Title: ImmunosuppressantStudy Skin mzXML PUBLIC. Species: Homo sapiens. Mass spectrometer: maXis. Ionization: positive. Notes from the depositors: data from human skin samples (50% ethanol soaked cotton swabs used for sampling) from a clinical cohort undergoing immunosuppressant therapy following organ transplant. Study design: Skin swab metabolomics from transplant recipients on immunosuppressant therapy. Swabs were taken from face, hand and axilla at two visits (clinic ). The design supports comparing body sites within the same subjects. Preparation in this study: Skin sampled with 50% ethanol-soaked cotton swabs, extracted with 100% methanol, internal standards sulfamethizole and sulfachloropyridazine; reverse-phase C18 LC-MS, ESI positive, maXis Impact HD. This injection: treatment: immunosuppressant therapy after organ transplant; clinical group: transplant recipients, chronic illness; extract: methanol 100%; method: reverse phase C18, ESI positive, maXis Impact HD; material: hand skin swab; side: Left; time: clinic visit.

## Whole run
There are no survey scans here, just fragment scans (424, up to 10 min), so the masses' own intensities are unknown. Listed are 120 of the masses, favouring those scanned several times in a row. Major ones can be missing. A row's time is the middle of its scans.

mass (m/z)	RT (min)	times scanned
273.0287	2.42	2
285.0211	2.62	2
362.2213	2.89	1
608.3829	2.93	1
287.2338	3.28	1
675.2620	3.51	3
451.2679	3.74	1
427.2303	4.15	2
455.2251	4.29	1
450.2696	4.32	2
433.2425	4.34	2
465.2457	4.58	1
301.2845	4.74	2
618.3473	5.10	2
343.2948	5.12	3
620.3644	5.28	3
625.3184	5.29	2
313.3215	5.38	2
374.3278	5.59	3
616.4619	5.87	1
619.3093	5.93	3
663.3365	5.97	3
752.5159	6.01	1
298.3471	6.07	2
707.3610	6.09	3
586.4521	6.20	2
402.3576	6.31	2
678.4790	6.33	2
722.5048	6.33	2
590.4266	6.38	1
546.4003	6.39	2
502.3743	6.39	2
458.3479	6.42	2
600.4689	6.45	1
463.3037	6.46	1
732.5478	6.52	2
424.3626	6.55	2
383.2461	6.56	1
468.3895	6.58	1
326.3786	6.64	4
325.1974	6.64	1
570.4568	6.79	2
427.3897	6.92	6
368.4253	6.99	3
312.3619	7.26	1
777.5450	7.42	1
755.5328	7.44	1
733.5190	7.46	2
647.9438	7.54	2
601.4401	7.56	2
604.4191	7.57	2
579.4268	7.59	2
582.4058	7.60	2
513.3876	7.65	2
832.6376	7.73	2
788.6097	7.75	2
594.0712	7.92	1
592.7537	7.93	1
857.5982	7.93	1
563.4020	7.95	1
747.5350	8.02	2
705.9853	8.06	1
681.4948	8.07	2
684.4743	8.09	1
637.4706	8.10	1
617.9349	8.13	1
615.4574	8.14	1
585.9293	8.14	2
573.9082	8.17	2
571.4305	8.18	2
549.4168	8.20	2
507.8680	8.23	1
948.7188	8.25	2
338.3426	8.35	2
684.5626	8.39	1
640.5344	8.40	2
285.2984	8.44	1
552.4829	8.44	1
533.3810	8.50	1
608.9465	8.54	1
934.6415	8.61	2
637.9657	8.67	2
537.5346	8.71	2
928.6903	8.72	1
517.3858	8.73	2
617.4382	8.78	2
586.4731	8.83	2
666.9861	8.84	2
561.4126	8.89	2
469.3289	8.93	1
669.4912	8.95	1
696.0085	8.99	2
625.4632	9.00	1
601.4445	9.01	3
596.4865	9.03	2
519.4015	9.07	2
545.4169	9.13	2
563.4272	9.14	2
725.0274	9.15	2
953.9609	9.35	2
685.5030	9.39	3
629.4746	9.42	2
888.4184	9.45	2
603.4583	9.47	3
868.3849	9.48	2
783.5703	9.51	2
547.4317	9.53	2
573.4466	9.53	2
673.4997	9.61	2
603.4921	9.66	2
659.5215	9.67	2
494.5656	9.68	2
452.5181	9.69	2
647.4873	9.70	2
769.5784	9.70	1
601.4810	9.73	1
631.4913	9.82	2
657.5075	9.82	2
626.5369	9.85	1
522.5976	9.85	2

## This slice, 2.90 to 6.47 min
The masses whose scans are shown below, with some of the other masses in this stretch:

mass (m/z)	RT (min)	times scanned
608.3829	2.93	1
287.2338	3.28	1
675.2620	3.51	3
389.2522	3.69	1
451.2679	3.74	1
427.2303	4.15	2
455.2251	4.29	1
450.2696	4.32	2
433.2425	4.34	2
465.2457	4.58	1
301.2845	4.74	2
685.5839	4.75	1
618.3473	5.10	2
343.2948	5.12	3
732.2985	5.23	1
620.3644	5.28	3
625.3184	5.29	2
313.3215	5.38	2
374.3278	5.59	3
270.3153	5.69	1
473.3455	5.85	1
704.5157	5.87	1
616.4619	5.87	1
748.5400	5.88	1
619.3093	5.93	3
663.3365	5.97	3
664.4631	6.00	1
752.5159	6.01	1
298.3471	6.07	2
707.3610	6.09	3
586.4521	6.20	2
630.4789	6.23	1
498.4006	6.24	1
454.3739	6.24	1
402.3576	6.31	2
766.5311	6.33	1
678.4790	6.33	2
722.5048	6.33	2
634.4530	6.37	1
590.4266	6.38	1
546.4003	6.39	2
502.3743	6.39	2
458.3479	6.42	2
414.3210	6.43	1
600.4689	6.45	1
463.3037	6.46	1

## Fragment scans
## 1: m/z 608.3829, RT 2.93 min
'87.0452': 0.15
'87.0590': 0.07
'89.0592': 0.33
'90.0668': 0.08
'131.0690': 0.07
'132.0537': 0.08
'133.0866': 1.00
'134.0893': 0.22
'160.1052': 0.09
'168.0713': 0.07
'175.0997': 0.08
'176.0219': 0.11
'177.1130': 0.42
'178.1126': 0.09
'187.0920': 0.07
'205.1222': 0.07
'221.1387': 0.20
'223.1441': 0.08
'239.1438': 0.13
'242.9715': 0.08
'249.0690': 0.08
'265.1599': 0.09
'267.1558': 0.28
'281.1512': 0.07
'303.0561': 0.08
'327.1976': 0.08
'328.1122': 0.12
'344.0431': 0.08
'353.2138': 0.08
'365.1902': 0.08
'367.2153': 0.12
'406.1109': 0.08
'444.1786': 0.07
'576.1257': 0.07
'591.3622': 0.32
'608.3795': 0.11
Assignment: C26H54O14, seen as [M+NH4]+; assigned to HO-PEG13-OH, OCCOCCOCCOCCOCCOCCOCCOCCOCCOCCOCCOCCOCCO. (p = 0.97). Likely class: Organooxygen compounds.
Candidates for C26H54O14 [M+NH4]+, with the chance of each: HO-PEG13-OH, OCCOCCOCCOCCOCCOCCOCCOCCOCCOCCOCCOCCOCCO, p=97%; none of these, p=3%
Assigned peaks: 89.0592: C4H9O2+ (piece *CCOCCO); 205.1222: C13H17O2+; 221.1387: C10H21O5+ (piece *CCOCCOCCOCCOCCO); 239.1438: C17H19O+; 265.1599: C19H21O+; 303.0561: C8H15O12+; 591.3622: C26H55O14+; 608.3795: C26H58NO14+ precursor

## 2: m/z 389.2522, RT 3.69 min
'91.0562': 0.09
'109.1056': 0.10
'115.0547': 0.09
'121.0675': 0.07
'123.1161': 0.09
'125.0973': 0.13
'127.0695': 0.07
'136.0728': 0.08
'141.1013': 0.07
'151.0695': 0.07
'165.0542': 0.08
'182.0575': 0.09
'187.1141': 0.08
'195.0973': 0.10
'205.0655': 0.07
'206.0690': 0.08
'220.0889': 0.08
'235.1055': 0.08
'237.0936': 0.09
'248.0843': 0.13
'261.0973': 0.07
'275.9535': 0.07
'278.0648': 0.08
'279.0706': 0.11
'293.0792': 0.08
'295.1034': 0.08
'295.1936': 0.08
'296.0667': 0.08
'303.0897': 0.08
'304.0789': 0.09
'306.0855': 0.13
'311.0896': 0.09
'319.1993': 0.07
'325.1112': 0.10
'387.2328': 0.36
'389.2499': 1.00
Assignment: By mass alone: 123.1161 C9H15+, 115.0547 C9H7+.

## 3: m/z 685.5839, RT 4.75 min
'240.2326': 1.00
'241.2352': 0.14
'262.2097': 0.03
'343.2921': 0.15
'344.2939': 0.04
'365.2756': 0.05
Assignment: The ion is C38H77N4O6+. (p = 0.97).
Assigned peaks: 240.2326: C15H30NO+; 365.2756: C16H37N4O5+

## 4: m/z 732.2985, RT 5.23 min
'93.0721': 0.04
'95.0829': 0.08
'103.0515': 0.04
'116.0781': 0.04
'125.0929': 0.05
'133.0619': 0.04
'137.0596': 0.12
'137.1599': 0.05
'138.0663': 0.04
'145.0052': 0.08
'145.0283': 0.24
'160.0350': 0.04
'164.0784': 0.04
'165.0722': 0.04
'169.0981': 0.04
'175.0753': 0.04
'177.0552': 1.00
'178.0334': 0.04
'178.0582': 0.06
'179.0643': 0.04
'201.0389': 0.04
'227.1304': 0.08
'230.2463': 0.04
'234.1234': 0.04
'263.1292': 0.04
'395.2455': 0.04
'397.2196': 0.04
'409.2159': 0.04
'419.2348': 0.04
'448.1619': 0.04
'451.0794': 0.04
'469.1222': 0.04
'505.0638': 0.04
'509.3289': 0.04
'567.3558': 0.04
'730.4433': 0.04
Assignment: Likely formula C40H42O12 ([M+NH4]+, ion C40H46NO12+). This scan alone may not settle the call. (p = 0.81).
Candidates for C40H42O12 [M+NH4]+, with the chance of each: COc1cc(C=CC(=O)OCC(Cc2ccc(O)c(OC)c2)C(COC(=O)C=Cc2ccc(O)c(OC)c2)Cc2ccc(O)c(OC)c2)ccc1O, p=27%; COc1ccc(C=CC(=O)OCC(Cc2ccc(O)c(OC)c2)C(COC(=O)C=Cc2ccc(O)c(OC)c2)Cc2ccc(O)c(OC)c2)cc1O, p=16%; COc1cc(C=CC(=O)Oc2ccc(CC(CO)C(CO)Cc3ccc(OC(=O)C=Cc4ccc(O)c(OC)c4)c(OC)c3)cc2OC)ccc1O, p=4%; none of these, p=53%
Assigned peaks: 137.0596: C8H9O2+; 145.0283: C9H5O2+; 177.0552: C10H9O3+; 263.1292: C15H19O4+; 397.2196: C21H33O7+

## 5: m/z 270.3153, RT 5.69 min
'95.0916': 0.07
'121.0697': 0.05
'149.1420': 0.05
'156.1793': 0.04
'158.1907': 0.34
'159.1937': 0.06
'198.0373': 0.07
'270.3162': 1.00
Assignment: [M]+ of C18H40N; best candidate, uncertain: Dimethyldioctylammonium, CCCCCCCC[N+](C)(C)CCCCCCCC. (p = 0.58). Likely class: Organonitrogen compounds.
Candidates for C18H40N [M]+, with the chance of each: Dimethyldioctylammonium, CCCCCCCC[N+](C)(C)CCCCCCCC, p=58%; none of these, p=42%
Assigned peaks: 158.1907: C10H24N+; 270.3162: C18H40N+ precursor

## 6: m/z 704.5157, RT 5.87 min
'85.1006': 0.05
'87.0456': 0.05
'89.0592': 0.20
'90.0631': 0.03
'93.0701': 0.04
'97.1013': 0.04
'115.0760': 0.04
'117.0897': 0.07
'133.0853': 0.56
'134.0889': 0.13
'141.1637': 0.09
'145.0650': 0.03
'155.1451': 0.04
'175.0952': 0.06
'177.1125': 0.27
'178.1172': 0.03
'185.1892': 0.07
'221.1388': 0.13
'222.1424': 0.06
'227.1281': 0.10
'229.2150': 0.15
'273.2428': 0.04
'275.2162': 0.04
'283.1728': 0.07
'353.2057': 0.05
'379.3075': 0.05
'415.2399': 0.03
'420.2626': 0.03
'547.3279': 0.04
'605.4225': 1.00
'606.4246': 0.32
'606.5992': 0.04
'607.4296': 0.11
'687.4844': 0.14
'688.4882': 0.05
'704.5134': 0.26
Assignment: Likely formula C34H70O13 ([M+NH4]+, ion C34H74NO13+). (p = 0.97). Likely class: Organooxygen compounds.
Candidates for C34H70O13 [M+NH4]+, with the chance of each: CCCCCCCCCCOCCOCCOCCOCCOCCOCCOCCOCCOCCOCCOCCOCCO, p=45%; none of these, p=55%
Assigned peaks: 85.1006: C6H13+; 89.0592: C4H9O2+; 141.1637: C10H21+; 185.1892: C12H25O+; 221.1388: C10H21O5+; 227.1281: C12H19O4+; 229.2150: C14H29O2+; 273.2428: C16H33O3+; 379.3075: C20H43O6+; 605.4225: C32H61O10+; 704.5134: C34H74NO13+ precursor

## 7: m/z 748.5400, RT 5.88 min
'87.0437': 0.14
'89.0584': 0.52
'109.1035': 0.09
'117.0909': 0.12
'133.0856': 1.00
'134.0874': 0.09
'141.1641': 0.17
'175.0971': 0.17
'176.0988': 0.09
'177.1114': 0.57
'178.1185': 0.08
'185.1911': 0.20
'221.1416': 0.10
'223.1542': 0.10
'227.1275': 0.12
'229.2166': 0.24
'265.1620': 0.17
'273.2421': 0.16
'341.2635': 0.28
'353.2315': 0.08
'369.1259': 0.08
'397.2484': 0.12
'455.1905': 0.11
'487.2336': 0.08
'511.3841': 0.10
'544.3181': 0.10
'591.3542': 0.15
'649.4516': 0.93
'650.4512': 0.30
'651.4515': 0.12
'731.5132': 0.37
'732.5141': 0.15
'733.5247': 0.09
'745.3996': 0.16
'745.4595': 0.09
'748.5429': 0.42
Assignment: Tentative composition C36H78NO14+. (p = 0.65).
Assigned peaks: 87.0437: C4H7O2+; 117.0909: C6H13O2+; 141.1641: C10H21+; 175.0971: C8H15O4+; 185.1911: C12H25O+; 221.1416: C13H19NO2+•; 223.1542: C10H23O5+; 227.1275: C12H19O4+; 229.2166: C14H29O2+; 273.2421: C16H33O3+; 353.2315: C20H33O5+; 397.2484: C21H35NO6+•; 511.3841: C26H55O9+; 649.4516: C34H65O11+; 650.4512: C33H64NO11+; 731.5132: C36H75O14+; 748.5429: C36H78NO14+ precursor

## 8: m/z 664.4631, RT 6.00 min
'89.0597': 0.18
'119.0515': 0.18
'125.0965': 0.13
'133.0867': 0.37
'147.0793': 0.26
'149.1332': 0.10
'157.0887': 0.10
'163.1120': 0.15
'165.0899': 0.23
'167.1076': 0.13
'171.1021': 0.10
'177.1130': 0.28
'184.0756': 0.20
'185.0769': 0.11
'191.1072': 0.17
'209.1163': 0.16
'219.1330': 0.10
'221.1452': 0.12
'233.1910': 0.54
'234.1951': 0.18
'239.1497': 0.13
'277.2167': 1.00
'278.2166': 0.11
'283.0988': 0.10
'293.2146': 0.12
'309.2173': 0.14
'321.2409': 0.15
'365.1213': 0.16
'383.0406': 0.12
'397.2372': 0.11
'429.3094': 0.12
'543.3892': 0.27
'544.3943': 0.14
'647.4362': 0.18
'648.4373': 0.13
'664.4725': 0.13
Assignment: Tentative composition C34H66NO11+. (p = 0.59). Likely class: Phenol ethers.
Assigned peaks: 89.0597: C4H9O2+; 125.0965: C8H13O+; 149.1332: C11H17+; 163.1120: C11H15O+; 167.1076: C10H15O2+; 171.1021: C9H15O3+; 184.0756: C12H10NO+; 191.1072: C12H15O2+; 209.1163: C12H17O3+; 233.1910: C16H25O+; 239.1497: C10H23O6+; 277.2167: C18H29O2+; 293.2146: C21H27N+•; 321.2409: C20H33O3+; 543.3892: C30H55O8+; 647.4362: C34H63O11+

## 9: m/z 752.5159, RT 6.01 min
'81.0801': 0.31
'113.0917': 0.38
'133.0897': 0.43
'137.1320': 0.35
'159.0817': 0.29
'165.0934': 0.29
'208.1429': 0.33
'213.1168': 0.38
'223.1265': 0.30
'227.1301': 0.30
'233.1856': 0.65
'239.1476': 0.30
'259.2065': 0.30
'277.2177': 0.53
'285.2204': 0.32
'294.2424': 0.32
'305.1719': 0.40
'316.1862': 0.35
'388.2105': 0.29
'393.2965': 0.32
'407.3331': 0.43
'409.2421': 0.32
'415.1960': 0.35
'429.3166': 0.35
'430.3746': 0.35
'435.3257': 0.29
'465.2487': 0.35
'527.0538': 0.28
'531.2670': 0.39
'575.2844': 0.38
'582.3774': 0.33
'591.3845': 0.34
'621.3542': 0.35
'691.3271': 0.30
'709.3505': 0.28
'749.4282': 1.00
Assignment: The ion is C38H74NO13+. This scan alone may not settle the call.

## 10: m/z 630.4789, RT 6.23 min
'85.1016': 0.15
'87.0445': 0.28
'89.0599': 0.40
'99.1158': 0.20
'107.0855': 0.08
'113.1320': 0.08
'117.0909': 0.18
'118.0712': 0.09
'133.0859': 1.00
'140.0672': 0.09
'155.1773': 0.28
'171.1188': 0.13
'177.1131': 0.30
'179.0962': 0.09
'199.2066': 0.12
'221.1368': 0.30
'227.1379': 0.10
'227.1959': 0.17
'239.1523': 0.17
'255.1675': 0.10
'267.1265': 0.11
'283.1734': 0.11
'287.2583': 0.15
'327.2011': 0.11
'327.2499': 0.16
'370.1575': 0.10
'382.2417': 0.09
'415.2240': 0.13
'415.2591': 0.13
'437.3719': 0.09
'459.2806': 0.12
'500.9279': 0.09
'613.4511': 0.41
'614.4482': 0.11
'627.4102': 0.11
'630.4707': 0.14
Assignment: Likely formula C31H64O11 ([M+NH4]+, ion C31H68NO11+). (p = 0.98). Likely class: Organooxygen compounds.
Candidates for C31H64O11 [M+NH4]+, with the chance of each: CCCCCCCCCCCOCCOCCOCCOCCOCCOCCOCCOCCOCCOCCO, p=44%; CCCCCC(CCCCC)OCCOCCOCCOCCOCCOCCOCCOCCOCCOCCO, p=5%; none of these, p=51%
Assigned peaks: 85.1016: C6H13+; 87.0445: C4H7O2+; 89.0599: C4H9O2+; 99.1158: C7H15+; 107.0855: C8H11+; 113.1320: C8H17+; 117.0909: C6H13O2+; 199.2066: C13H27O+; 239.1523: C13H21NO3+•; 287.2583: C17H35O3+; 327.2011: C14H31O8+; 459.2806: C20H43O11+; 613.4511: C31H65O11+; 614.4482: C30H64NO11+

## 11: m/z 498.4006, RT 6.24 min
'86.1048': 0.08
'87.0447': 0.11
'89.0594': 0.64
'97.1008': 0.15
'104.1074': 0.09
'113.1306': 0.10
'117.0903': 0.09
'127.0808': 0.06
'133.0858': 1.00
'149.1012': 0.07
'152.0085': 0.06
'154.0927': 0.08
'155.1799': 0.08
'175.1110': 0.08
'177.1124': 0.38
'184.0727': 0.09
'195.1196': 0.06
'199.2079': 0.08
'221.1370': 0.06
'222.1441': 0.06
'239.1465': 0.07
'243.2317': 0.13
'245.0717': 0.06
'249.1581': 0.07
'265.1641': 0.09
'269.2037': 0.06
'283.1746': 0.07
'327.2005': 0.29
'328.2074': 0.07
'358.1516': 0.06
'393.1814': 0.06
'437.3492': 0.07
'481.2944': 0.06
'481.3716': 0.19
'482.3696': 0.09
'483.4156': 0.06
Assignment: Likely formula C25H52O8 ([M+NH4]+, ion C25H56NO8+). (p = 0.91). Likely class: Organooxygen compounds.
Candidates for C25H52O8 [M+NH4]+, with the chance of each: CCCCCCCCCCCOCCOCCOCCOCCOCCOCCOCCO, p=55%; none of these, p=45%
Assigned peaks: 87.0447: C4H7O2+; 89.0594: C4H9O2+; 97.1008: C7H13+; 117.0903: C6H13O2+; 155.1799: C11H23+; 175.1110: C12H15O+; 221.1370: C10H21O5+; 243.2317: C15H31O2+; 265.1641: C12H25O6+; 283.1746: C12H27O7+; 327.2005: C14H31O8+; 437.3492: C23H49O7+; 481.3716: C25H53O8+; 482.3696: C24H52NO8+

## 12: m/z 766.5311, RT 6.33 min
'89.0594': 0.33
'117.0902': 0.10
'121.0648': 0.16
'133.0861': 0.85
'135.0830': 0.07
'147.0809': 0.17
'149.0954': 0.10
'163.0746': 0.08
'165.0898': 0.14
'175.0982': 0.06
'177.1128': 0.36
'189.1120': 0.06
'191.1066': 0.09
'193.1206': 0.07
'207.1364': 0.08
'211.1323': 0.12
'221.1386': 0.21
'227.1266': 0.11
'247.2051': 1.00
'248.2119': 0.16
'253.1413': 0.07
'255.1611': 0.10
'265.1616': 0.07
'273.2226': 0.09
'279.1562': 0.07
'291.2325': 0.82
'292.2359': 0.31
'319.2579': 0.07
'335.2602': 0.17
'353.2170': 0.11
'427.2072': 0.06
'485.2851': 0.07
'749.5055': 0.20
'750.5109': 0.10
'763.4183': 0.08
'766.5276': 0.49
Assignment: [M+NH4]+ of C39H72O13; a weak lead is CCCCCCCCCc1ccc(OCCOCCOCCOCCOCCOCCOCCOCCOCCOCCOCCOCCO)cc1 or something close to it. (p = 0.52). Likely class: Phenol ethers.
Candidates for C39H72O13 [M+NH4]+, with the chance of each: CCCCCCCCCc1ccc(OCCOCCOCCOCCOCCOCCOCCOCCOCCOCCOCCOCCO)cc1, p=36%; CCC(C)CCC(CC)c1ccc(OCCOCCOCCOCCOCCOCCOCCOCCOCCOCCOCCOCCO)cc1, p=4%; CCCCCCC(C)(C)c1ccc(OCCOCCOCCOCCOCCOCCOCCOCCOCCOCCOCCOCCO)cc1, p=3%; none of these, p=57%
Assigned peaks: 89.0594: C4H9O2+; 117.0902: C6H13O2+; 121.0648: C8H9O+; 147.0809: C10H11O+; 149.0954: C10H13O+; 163.0746: C10H11O2+; 189.1120: C9H17O4+; 191.1066: C12H15O2+; 211.1323: C12H19O3+; 221.1386: C10H21O5+; 227.1266: C12H19O4+; 247.2051: C17H27O+; 255.1611: C17H21NO+•; 273.2226: C19H29O+; 291.2325: C19H31O2+; 353.2170: C16H33O8+; 749.5055: C39H73O13+; 766.5276: C39H76NO13+ precursor

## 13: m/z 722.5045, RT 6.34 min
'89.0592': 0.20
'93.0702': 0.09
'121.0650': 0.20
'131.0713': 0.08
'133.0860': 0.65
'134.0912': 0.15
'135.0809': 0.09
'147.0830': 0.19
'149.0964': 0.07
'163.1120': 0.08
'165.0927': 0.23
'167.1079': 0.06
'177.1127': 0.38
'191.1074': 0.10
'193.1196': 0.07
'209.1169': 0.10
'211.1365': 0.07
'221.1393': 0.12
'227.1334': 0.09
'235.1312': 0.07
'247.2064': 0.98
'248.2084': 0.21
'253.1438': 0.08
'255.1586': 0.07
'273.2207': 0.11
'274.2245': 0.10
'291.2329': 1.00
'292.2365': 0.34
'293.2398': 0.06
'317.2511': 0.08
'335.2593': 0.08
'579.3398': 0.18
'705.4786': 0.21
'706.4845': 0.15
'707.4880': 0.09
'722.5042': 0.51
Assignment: [M+NH4]+ of C37H68O12; a weak lead is CCCCCCCCCc1ccc(OCCOCCOCCOCCOCCOCCOCCOCCOCCOCCOCCO)cc1 or something close to it. (p = 0.52).
Candidates for C37H68O12 [M+NH4]+, with the chance of each: CCCCCCCCCc1ccc(OCCOCCOCCOCCOCCOCCOCCOCCOCCOCCOCCO)cc1, p=27%; CCCCCCC(C)(C)c1ccc(OCCOCCOCCOCCOCCOCCOCCOCCOCCOCCOCCO)cc1, p=14%; CCC(C)CCC(CC)c1ccc(OCCOCCOCCOCCOCCOCCOCCOCCOCCOCCOCCO)cc1, p=3%; none of these, p=56%
Assigned peaks: 89.0592: C4H9O2+; 93.0702: C7H9+; 121.0650: C8H9O+; 131.0713: C6H11O3+; 135.0809: C9H11O+; 149.0964: C10H13O+; 163.1120: C11H15O+; 191.1074: C12H15O2+; 209.1169: C12H17O3+; 221.1393: C10H21O5+; 247.2064: C17H27O+; 253.1438: C14H21O4+; 255.1586: C14H23O4+; 273.2207: C19H29O+; 291.2329: C19H31O2+; 335.2593: C21H35O3+; 579.3398: C28H51O12+; 705.4786: C37H69O12+; 722.5042: C37H72NO12+ precursor

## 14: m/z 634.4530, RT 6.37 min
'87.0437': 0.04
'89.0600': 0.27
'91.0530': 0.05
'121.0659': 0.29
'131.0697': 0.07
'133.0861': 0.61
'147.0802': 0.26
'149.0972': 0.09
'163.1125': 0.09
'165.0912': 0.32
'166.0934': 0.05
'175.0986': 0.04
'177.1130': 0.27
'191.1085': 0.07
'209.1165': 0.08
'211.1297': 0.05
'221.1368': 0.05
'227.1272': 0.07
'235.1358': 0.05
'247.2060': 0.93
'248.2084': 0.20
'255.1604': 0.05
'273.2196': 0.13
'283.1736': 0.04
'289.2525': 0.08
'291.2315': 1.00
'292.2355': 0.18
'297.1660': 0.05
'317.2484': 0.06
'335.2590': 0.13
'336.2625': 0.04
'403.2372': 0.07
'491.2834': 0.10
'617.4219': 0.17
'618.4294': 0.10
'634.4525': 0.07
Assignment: [M+NH4]+ of C33H60O10. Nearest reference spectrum Nonoxynol-9, C(O)COCCOCCOCCOCCOCCOCCOCCOCCOc1ccc(CCCCCCCCC)cc1; the fit is partial, so an isomer is as likely. Class: Benzenoids / Phenol ethers.
Assigned peaks: 87.0437: C4H7O2+; 89.0600: C4H9O2+; 121.0659: C8H9O+; 131.0697: C6H11O3+; 147.0802: C10H11O+; 163.1125: C11H15O+; 165.0912: C10H13O2+; 209.1165: C12H17O3+; 247.2060: C17H27O+; 291.2315: C19H31O2+; 335.2590: C21H35O3+; 491.2834: C24H43O10+; 634.4525: C33H64NO10+ precursor

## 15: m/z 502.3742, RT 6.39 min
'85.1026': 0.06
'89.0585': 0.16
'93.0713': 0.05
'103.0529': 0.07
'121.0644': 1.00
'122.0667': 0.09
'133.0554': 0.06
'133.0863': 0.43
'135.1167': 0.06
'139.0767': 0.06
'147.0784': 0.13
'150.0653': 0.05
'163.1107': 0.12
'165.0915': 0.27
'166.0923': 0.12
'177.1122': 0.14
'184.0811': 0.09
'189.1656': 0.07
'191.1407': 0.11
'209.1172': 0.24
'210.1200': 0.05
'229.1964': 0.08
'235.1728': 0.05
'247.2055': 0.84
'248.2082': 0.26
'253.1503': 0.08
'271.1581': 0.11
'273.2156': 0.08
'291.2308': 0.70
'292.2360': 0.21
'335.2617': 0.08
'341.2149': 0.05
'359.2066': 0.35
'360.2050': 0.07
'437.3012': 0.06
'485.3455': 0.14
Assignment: [M+NH4]+ of C27H48O7; a weak lead is CCCCCCCCCc1ccc(OCCOCCOCCOCCOCCOCCO)cc1 or something close to it. (p = 0.51). Likely class: Benzene and substituted derivatives.
Candidates for C27H48O7 [M+NH4]+, with the chance of each: CCCCCCCCCc1ccc(OCCOCCOCCOCCOCCOCCO)cc1, p=37%; CCCCCCC(C)(C)c1ccc(OCCOCCOCCOCCOCCOCCO)cc1, p=29%; CCC(C)CCC(CC)c1ccc(OCCOCCOCCOCCOCCOCCO)cc1, p=4%; none of these, p=30%
Assigned peaks: 121.0644: C8H9O+; 135.1167: C10H15+; 165.0915: C10H13O2+; 184.0811: C5H14NO6+; 209.1172: C12H17O3+; 229.1964: C17H25+; 247.2055: C17H27O+; 271.1581: C17H21NO2+•; 359.2066: C18H31O7+; 485.3455: C27H49O7+

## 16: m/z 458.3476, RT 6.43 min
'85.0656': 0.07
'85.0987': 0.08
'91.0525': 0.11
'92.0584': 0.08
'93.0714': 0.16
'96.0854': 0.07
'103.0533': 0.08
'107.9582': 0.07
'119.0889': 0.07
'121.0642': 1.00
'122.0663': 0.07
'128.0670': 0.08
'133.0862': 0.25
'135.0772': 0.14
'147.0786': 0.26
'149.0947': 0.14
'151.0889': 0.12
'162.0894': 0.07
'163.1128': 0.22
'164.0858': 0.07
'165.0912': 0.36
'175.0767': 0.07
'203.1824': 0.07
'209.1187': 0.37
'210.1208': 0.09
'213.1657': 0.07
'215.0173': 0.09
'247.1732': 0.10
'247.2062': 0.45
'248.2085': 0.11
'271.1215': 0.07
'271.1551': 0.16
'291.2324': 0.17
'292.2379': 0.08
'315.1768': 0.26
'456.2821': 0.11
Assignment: Tentative composition C25H48NO6+. This scan alone may not settle the call. (p = 0.81).
Candidates for C25H44O6 [M+NH4]+, with the chance of each: CCCCCCCCCc1ccc(OCCOCCOCCOCCOCCO)cc1, p=22%; none of these, p=78%
Assigned peaks: 85.0656: C5H9O+; 103.0533: C8H7+; 121.0642: C8H9O+; 163.1128: C11H15O+; 165.0912: C10H13O2+; 209.1187: C12H17O3+; 247.2062: C17H27O+; 271.1551: C14H23O5+

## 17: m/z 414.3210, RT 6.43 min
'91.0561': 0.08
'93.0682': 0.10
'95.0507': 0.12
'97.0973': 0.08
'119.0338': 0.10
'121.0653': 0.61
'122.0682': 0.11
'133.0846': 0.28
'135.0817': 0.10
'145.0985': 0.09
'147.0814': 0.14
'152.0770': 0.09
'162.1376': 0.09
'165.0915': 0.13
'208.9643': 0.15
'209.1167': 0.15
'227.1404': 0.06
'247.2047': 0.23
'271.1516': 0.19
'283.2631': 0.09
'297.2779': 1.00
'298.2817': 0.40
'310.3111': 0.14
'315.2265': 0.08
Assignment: Tentative composition C23H44NO5+. (p = 0.70).
Candidates for C23H40O5 [M+NH4]+, with the chance of each: nonoxynol 4, CCCCCCCCCc1ccc(OCCOCCOCCOCCO)cc1, p=11%; CC(C)CCCCCCc1ccc(OCCOCCOCCOCCO)cc1, p=5%; 2-[2-[2-(2-nonoxyethoxy)ethoxy]ethoxy]ethoxybenzene, CCCCCCCCCOCCOCCOCCOCCOc1ccccc1, p=4%; none of these, p=80%
Assigned peaks: 119.0338: C4H7O4+; 121.0653: C8H9O+; 147.0814: C10H11O+; 165.0915: C10H13O2+; 209.1167: C12H17O3+; 283.2631: C18H35O2+; 297.2779: C19H37O2+; 310.3111: C20H40NO+

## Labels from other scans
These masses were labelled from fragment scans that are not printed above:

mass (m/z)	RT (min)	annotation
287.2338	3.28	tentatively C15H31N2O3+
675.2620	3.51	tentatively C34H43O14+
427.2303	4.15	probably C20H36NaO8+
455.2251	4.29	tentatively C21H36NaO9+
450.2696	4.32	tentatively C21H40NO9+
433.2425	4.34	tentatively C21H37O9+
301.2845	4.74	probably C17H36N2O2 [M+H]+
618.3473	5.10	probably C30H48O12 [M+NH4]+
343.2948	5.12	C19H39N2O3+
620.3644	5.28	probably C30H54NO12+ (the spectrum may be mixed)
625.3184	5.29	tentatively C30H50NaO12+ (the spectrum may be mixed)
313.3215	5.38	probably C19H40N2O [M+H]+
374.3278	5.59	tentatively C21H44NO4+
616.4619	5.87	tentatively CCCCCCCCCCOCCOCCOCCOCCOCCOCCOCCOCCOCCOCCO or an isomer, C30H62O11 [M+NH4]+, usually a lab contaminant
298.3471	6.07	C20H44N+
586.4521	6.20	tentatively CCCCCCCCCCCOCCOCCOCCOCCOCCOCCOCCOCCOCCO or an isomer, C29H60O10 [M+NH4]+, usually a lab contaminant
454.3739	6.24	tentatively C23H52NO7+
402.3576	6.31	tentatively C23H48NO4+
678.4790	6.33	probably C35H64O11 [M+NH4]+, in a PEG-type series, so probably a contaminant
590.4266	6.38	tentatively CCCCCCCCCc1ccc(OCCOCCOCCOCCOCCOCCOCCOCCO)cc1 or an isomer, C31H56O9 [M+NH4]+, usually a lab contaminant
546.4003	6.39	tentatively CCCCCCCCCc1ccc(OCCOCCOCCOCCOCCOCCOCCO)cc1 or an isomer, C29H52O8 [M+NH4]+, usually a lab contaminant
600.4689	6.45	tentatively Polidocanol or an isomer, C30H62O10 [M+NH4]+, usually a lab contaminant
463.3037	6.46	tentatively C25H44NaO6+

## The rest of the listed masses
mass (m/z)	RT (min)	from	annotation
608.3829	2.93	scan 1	HO-PEG13-OH, C26H54O14 [M+NH4]+, usually a lab contaminant
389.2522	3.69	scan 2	unassigned
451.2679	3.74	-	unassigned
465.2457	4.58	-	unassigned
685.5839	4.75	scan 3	C38H77N4O6+
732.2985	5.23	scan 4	probably C40H42O12 [M+NH4]+
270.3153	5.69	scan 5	tentatively Dimethyldioctylammonium, C18H40N [M]+, usually a lab contaminant
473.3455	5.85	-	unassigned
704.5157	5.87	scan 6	probably C34H70O13 [M+NH4]+
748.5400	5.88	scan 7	tentatively C36H78NO14+
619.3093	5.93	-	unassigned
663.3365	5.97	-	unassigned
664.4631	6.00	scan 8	tentatively C34H66NO11+
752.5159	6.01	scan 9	probably C38H74NO13+
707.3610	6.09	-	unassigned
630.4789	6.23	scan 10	probably C31H64O11 [M+NH4]+
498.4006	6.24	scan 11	probably C25H52O8 [M+NH4]+
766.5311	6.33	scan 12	tentatively CCCCCCCCCc1ccc(OCCOCCOCCOCCOCCOCCOCCOCCOCCOCCOCCOCCO)cc1 or an isomer, C39H72O13 [M+NH4]+, usually a lab contaminant
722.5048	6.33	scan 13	tentatively CCCCCCCCCc1ccc(OCCOCCOCCOCCOCCOCCOCCOCCOCCOCCOCCO)cc1 or an isomer, C37H68O12 [M+NH4]+, usually a lab contaminant
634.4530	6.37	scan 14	tentatively Nonoxynol-9 or an isomer, C33H60O10 [M+NH4]+, usually a lab contaminant
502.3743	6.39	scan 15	tentatively CCCCCCCCCc1ccc(OCCOCCOCCOCCOCCOCCO)cc1 or an isomer, C27H48O7 [M+NH4]+, usually a lab contaminant
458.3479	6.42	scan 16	tentatively C25H48NO6+, in a PEG-type series, so probably a contaminant
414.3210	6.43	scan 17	tentatively C23H44NO5+, in a PEG-type series, so probably a contaminant